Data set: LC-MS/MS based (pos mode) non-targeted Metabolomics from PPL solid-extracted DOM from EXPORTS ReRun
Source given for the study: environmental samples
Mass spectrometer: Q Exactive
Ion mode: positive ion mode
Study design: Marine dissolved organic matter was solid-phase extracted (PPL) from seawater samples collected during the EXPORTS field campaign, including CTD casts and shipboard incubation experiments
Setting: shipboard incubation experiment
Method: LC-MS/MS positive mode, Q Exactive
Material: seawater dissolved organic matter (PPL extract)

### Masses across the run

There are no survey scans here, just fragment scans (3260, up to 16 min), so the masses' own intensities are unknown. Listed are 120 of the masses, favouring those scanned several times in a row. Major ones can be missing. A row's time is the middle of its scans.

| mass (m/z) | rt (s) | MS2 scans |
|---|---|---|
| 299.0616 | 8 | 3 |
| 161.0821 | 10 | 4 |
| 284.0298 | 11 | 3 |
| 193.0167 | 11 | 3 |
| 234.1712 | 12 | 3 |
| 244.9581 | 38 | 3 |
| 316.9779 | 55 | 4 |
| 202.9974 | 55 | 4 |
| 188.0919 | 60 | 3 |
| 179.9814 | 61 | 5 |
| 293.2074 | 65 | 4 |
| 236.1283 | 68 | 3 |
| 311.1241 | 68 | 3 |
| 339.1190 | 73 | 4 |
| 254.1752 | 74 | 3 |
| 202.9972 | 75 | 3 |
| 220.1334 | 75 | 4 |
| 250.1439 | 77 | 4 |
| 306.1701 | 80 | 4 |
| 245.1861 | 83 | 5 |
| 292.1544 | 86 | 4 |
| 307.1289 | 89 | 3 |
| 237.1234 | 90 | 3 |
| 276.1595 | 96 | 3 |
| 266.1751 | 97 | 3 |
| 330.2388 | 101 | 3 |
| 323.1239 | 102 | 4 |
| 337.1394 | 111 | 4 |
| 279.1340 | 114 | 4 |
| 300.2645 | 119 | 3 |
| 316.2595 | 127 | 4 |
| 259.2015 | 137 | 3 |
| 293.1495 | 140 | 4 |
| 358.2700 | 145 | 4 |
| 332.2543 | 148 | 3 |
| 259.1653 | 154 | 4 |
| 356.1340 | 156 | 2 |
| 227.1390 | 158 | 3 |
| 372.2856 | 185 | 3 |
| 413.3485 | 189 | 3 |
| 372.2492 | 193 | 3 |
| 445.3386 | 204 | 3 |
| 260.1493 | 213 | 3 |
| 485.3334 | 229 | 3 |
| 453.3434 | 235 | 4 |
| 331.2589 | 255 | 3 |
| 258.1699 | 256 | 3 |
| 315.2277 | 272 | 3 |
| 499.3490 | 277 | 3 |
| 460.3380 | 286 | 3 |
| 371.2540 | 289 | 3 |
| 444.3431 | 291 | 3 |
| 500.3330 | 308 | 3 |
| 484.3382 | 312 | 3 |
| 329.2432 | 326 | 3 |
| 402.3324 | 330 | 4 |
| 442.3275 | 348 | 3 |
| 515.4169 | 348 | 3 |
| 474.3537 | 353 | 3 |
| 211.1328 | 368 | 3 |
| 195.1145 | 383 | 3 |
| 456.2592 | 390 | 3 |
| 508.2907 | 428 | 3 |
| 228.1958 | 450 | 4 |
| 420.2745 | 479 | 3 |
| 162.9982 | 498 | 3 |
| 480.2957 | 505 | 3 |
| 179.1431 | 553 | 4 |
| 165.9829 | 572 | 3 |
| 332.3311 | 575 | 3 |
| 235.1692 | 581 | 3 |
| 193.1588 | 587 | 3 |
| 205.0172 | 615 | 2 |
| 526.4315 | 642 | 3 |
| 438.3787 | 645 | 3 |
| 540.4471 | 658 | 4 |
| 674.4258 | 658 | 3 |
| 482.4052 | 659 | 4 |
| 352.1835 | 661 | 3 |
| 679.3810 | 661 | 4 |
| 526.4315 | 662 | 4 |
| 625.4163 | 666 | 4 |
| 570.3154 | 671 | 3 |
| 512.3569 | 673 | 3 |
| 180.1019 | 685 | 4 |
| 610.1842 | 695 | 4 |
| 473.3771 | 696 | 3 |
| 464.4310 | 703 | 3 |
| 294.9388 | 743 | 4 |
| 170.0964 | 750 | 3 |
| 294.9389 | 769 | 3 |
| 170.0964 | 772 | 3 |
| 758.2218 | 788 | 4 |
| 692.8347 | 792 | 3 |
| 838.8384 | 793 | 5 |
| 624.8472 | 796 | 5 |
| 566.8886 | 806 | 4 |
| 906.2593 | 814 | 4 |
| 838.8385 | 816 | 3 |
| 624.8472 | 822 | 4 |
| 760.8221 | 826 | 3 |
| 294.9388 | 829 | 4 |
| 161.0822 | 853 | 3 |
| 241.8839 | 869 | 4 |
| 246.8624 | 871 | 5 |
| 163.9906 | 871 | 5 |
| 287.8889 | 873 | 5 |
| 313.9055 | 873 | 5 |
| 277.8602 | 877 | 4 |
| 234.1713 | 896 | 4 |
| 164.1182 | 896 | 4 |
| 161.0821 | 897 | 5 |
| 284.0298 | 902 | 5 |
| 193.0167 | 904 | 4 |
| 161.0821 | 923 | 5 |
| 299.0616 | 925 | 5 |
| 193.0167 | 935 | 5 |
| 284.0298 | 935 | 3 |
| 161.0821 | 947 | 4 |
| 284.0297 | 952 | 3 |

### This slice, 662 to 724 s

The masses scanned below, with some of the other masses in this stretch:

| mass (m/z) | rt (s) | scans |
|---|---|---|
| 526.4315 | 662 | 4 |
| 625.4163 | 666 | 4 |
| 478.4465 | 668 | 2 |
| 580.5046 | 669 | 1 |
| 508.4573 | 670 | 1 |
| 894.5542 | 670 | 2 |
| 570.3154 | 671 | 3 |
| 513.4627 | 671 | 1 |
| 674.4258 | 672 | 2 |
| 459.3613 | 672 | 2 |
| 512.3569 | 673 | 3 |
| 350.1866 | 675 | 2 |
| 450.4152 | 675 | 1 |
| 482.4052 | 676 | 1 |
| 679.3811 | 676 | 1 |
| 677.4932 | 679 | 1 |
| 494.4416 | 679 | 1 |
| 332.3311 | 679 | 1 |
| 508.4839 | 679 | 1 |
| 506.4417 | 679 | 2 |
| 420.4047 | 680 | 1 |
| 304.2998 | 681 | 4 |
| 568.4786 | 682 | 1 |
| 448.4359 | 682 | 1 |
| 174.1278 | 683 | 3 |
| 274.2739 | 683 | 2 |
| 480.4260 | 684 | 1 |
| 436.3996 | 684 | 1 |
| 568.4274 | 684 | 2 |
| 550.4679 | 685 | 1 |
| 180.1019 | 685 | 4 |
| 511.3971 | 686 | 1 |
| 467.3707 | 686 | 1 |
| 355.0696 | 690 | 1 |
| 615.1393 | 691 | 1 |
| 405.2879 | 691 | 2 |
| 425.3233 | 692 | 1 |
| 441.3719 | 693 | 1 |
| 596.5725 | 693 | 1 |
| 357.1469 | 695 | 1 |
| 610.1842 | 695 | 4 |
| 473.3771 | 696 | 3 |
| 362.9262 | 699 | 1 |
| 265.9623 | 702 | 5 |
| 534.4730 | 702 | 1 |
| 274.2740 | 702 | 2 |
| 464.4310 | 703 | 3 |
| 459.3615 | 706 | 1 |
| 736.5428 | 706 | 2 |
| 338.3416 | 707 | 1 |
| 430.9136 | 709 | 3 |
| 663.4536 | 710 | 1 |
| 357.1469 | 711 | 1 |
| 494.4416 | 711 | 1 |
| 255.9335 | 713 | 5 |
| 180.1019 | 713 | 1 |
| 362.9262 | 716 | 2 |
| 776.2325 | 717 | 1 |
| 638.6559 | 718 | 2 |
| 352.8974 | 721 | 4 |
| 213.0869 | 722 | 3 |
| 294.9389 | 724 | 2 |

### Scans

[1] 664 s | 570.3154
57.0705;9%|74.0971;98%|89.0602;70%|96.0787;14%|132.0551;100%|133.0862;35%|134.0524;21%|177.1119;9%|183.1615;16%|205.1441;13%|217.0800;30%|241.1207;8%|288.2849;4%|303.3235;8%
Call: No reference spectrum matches. Formula: undetermined. By mass alone: 133.0862 C6H13O3+, 89.0602 C4H9O2+, 74.0971 C4H12N+, 57.0705 C4H9+. Often a marker: 133.0862 (polyethylene glycol unit), 89.0602 (polyethylene glycol unit); isomers are possible.

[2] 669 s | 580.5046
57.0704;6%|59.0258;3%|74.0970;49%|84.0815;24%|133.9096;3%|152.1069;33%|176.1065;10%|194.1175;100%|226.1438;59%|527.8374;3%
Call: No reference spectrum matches. Candidate ion formulas, none certain: C34H66N3O4+, score 0.61. The first would be C34H65N3O4 as [M+H]+. Assuming C34H66N3O4+: fragment formulas: 226.1438 C12H20NO3+, 194.1175 C11H16NO2+, 176.1065 C11H14NO+, 152.1069 C9H14NO+, 84.0815 C5H10N+, 74.0970 C4H12N+, 57.0704 C4H9+.

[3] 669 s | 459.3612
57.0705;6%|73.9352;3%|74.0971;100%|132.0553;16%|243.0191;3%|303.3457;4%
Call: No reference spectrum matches. Candidate ion formulas, none certain: C25H51N2O3S+, score 0.17. By mass alone: 74.0971 C4H12N+, 57.0705 C4H9+.

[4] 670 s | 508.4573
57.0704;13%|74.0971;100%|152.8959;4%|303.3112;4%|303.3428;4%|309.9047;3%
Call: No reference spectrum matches. Formula: undetermined. By mass alone: 74.0971 C4H12N+, 57.0704 C4H9+.

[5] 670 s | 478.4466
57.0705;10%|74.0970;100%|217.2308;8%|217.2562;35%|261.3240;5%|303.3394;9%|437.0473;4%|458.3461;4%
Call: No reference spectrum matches. Formula: undetermined. By mass alone: 74.0970 C4H12N+, 57.0705 C4H9+.

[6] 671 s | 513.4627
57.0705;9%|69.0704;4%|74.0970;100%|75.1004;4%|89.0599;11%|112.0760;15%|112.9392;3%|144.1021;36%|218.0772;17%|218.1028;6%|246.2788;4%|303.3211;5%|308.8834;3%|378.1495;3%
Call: Ion formula probably C30H61N2O4+. Another ion of the same compound would help confirm this.
Annotated peaks:
  57.0705 = C4H9+
  69.0704 = C5H9+
  74.0970 = C4H12N+
  112.0760 = C6H10NO+
  144.1021 = C7H14NO2+

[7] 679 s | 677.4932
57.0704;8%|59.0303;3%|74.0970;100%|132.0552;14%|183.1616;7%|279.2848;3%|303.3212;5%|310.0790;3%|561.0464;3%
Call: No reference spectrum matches. Formula: undetermined. By mass alone: 74.0970 C4H12N+, 57.0704 C4H9+.

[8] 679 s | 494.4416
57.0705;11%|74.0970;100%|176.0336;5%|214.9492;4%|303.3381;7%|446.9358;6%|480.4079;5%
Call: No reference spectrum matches. Formula: undetermined. By mass alone: 74.0970 C4H12N+, 57.0705 C4H9+.

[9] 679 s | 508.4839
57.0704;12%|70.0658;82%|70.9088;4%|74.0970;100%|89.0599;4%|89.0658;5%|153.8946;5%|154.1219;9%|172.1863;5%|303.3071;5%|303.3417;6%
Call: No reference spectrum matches. Formula: undetermined. By mass alone: 74.0970 C4H12N+, 57.0704 C4H9+.

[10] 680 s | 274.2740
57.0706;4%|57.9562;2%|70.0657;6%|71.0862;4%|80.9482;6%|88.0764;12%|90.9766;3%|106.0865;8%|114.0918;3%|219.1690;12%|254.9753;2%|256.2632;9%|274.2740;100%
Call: Ion formula C16H36NO2+; adduct and structure open.
Annotated peaks:
  57.0706 = C4H9+
  70.0657 = C4H8N+
  71.0862 = C5H11+
  88.0764 = C4H10NO+
  106.0865 = C4H12NO2+
  114.0918 = C6H12NO+
  256.2632 = C16H34NO+
  274.2740 = C16H36NO2+ (precursor)

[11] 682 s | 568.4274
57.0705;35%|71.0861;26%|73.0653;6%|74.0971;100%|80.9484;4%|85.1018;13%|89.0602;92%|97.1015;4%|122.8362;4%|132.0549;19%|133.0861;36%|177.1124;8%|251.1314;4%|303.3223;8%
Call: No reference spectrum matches. Formula: undetermined. By mass alone: 133.0861 C6H13O3+, 89.0602 C4H9O2+, 85.1018 C6H13+, 74.0971 C4H12N+, 73.0653 C4H9O+, 71.0861 C5H11+. Often a marker: 133.0861 (polyethylene glycol unit), 89.0602 (polyethylene glycol unit); isomers are possible.

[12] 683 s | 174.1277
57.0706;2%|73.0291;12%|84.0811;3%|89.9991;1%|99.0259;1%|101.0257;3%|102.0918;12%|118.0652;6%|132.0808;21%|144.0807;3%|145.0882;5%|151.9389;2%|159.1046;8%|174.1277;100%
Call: [M+H]+ of C12H15N, probably 2,2,4-Trimethyl-1,2-dihydroquinoline, CC1=CC(C)(C)Nc2ccccc21. Likely class: Quinolines and derivatives.
Possible structures for C12H15N [M+H]+ (probability):
  2,2,4-Trimethyl-1,2-dihydroquinoline, CC1=CC(C)(C)Nc2ccccc21 0.75
  other 0.25
Annotated peaks:
  57.0706 = C4H9+
  84.0811 = C5H10N+
  118.0652 = C8H8N+
  132.0808 = C9H10N+
  144.0807 = C10H10N+
  145.0882 = C10H11N+•
  159.1046 = C11H13N+•
  174.1277 = C12H16N+ (precursor)

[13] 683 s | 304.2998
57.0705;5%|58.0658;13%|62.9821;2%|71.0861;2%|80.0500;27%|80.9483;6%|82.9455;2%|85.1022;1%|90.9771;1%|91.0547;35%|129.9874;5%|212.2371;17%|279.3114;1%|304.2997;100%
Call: Likely Benzododecinium, CCCCCCCCCCCC[N+](C)(C)Cc1ccccc1 or a close isomer (C21H38N, [M]+).
Annotated peaks:
  57.0705 = C4H9+
  58.0658 = C3H8N+
  71.0861 = C5H11+
  80.0500 = C5H6N+
  91.0547 = C7H7+
  212.2371 = C14H30N+
  304.2997 = C21H38N+ (precursor)

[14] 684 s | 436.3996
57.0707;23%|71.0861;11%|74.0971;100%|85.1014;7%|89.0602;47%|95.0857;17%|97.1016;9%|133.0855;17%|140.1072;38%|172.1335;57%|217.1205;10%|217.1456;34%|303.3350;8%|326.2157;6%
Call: Ion formula probably C24H54NO5+.
Annotated peaks:
  57.0707 = C4H9+
  71.0861 = C5H11+
  85.1014 = C6H13+
  95.0857 = C7H11+
  97.1016 = C7H13+
  172.1335 = C9H18NO2+

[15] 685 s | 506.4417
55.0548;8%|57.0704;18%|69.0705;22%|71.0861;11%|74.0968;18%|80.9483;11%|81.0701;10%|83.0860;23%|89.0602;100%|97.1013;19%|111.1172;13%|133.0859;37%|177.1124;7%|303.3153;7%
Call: Ion formula C28H60NO6+; adduct and structure open. Likely class: Organooxygen compounds.
Annotated peaks:
  55.0548 = C4H7+
  57.0704 = C4H9+
  69.0705 = C5H9+
  71.0861 = C5H11+
  81.0701 = C6H9+
  83.0860 = C6H11+
  97.1013 = C7H13+
  111.1172 = C8H15+

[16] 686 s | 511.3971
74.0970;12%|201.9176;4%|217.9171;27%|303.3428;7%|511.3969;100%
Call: Ion formula C28H56NaO6+; adduct and structure open. Another ion of the same compound would help confirm this.

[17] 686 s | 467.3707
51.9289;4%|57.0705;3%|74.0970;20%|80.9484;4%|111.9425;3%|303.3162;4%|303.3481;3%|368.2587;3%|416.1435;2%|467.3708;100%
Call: Ion formula C26H52NaO5+; adduct and structure open. Another ion of the same compound would help confirm this.

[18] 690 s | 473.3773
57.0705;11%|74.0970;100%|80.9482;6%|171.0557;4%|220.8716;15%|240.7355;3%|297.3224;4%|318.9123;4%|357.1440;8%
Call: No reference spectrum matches. Candidate ion formulas, none certain: C26H53N2O3S+, score 0.23. By mass alone: 74.0970 C4H12N+, 57.0705 C4H9+.

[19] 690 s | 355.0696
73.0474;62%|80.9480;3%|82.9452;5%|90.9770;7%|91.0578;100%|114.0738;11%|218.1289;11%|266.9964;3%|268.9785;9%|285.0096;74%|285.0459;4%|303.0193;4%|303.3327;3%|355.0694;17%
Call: Reads as siloxane background ion.

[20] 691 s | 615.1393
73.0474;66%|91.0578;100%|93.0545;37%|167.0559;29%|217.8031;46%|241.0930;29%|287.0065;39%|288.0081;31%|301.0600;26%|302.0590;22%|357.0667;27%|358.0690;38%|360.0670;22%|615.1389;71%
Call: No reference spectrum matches. Formula: undetermined. By mass alone: 93.0545 C3H9O3+.

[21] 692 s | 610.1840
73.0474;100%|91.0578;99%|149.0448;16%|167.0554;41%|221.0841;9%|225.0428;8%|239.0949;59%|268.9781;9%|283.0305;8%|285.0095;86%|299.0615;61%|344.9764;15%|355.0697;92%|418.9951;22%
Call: Reads as siloxane background ion.

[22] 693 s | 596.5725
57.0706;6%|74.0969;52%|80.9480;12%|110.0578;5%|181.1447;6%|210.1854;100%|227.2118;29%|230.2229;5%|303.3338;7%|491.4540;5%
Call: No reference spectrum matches. Candidate ion formulas, none certain: C36H74N3O3+, score 0.23. By mass alone: 74.0969 C4H12N+.

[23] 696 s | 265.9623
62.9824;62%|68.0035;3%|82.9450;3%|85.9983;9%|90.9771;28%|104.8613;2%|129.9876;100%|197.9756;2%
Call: Reads as inorganic or metal-containing ion.

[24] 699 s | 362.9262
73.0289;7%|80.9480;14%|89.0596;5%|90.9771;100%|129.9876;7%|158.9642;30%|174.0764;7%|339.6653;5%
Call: Reads as salt cluster ion.

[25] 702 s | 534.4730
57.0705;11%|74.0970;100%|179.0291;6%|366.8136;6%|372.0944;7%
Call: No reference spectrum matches. Candidate ion formulas, none certain: C30H64NO6+, score 0.51. By mass alone: 74.0970 C4H12N+.

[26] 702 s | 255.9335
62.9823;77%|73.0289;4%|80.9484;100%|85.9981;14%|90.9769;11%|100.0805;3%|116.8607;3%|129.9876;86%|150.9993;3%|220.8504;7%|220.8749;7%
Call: Reads as inorganic or metal-containing ion.

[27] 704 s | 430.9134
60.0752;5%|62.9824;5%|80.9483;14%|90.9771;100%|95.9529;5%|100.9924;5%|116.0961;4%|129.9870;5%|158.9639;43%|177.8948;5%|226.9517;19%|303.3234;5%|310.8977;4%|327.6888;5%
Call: Reads as salt cluster ion.

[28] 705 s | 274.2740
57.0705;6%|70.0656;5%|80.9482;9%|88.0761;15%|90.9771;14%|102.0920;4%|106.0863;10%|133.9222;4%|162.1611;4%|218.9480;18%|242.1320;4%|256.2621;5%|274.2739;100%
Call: Ion formula C16H36NO2+; adduct and structure open.

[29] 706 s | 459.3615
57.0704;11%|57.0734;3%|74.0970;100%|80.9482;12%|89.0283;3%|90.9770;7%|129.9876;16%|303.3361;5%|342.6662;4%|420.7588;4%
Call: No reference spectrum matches. Candidate ion formulas, none certain: C25H51N2O3S+, score 0.14. By mass alone: 74.0970 C4H12N+, 57.0704 C4H9+.

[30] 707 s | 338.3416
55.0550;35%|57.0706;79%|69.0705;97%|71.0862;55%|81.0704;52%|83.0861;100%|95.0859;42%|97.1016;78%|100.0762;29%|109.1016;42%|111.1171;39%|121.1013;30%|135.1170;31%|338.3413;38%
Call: Likely formula C22H43NO ([M+H]+, ion C22H44NO+). Likely class: Fatty Acyls.
Annotated peaks:
  55.0550 = C4H7+
  57.0706 = C4H9+
  69.0705 = C5H9+
  71.0862 = C5H11+
  81.0704 = C6H9+
  83.0861 = C6H11+
  95.0859 = C7H11+
  97.1016 = C7H13+
  100.0762 = C5H10NO+
  109.1016 = C8H13+
  111.1171 = C8H15+
  121.1013 = C9H13+
  135.1170 = C10H15+
  338.3413 = C22H44NO+ (precursor)

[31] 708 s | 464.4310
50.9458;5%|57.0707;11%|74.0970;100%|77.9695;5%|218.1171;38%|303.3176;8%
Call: Ion formula C26H58NO5+; adduct and structure open. This scan alone may not settle the call.
Annotated peaks:
  57.0707 = C4H9+

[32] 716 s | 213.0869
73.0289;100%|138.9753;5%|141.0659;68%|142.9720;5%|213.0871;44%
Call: Likely formula C9H12N2O4 ([M+H]+, ion C9H13N2O4+).
Annotated peaks:
  73.0289 = C3H5O2+
  141.0659 = C6H9N2O2+
  213.0871 = C9H13N2O4+ (precursor)

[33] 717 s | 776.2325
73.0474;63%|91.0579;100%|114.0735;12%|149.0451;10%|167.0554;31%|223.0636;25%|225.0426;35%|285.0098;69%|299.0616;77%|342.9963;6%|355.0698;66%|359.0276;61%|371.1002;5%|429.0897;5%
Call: Reads as siloxane background ion.

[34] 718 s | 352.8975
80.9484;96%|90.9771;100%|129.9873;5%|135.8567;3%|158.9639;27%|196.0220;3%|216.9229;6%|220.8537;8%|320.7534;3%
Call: Reads as inorganic or metal-containing ion.

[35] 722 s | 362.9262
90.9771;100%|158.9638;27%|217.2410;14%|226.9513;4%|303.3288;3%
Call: Reads as salt cluster ion.

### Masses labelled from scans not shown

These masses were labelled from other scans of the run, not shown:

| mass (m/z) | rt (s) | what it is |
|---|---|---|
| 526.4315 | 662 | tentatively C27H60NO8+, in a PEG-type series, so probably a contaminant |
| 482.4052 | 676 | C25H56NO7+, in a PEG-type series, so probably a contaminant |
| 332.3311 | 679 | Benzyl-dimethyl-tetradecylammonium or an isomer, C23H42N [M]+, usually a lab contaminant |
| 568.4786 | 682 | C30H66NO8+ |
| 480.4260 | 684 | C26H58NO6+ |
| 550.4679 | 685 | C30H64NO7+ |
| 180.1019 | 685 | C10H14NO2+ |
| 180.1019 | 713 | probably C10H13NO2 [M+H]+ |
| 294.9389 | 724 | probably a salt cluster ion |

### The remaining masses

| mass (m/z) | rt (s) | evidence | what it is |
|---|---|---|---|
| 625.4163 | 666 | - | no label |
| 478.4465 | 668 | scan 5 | no label |
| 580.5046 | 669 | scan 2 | no label |
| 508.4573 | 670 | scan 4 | no label |
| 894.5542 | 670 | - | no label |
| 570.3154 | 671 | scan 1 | no label |
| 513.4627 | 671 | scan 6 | tentatively C30H61N2O4+ |
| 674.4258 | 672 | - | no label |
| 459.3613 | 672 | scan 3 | no label |
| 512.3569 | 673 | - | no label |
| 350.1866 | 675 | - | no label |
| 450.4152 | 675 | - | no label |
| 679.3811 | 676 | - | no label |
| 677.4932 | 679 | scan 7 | no label |
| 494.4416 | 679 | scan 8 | no label |
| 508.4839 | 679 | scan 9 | no label |
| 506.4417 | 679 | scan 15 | C28H60NO6+ |
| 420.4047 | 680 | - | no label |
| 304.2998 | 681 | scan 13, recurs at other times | likely Benzododecinium or an isomer, C21H38N [M]+, usually a lab contaminant (perhaps background, or a peak's tail) |
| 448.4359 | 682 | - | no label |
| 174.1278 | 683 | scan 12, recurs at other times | likely 2,2,4-Trimethyl-1,2-dihydroquinoline, C12H15N [M+H]+, usually a lab contaminant (perhaps background, or a peak's tail) |
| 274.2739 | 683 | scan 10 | C16H36NO2+ |
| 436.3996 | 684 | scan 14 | tentatively C24H54NO5+ |
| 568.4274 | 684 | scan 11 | no label |
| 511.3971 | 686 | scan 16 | probably C28H56NaO6+ |
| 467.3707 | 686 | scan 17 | probably C26H52NaO5+ |
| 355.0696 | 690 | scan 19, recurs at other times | probably a siloxane background ion (perhaps background, or a peak's tail) |
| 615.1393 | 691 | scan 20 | no label |
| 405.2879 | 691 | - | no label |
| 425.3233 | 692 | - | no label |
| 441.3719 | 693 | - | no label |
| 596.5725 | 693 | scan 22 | no label |
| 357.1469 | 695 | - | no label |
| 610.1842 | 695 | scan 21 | probably a siloxane background ion |
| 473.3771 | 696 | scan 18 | no label |
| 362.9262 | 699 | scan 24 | probably a salt cluster ion |
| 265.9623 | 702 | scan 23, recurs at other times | probably an inorganic or metal-containing ion (perhaps background, or a peak's tail) |
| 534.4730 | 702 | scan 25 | no label |
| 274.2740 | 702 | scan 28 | probably C16H36NO2+ |
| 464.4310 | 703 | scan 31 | probably C26H58NO5+ |
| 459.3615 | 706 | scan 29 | no label |
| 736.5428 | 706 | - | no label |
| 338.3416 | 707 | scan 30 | probably C22H43NO [M+H]+ |
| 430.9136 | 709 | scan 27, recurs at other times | probably a salt cluster ion (perhaps background, or a peak's tail) |
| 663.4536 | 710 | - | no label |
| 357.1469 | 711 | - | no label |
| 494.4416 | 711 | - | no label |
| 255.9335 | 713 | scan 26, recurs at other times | probably an inorganic or metal-containing ion (perhaps background, or a peak's tail) |
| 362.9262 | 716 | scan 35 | probably a salt cluster ion |
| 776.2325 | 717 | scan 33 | probably a siloxane background ion |
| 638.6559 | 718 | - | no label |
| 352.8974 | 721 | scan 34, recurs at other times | probably an inorganic or metal-containing ion (perhaps background, or a peak's tail) |
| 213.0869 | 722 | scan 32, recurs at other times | probably C9H12N2O4 [M+H]+ (perhaps background, or a peak's tail) |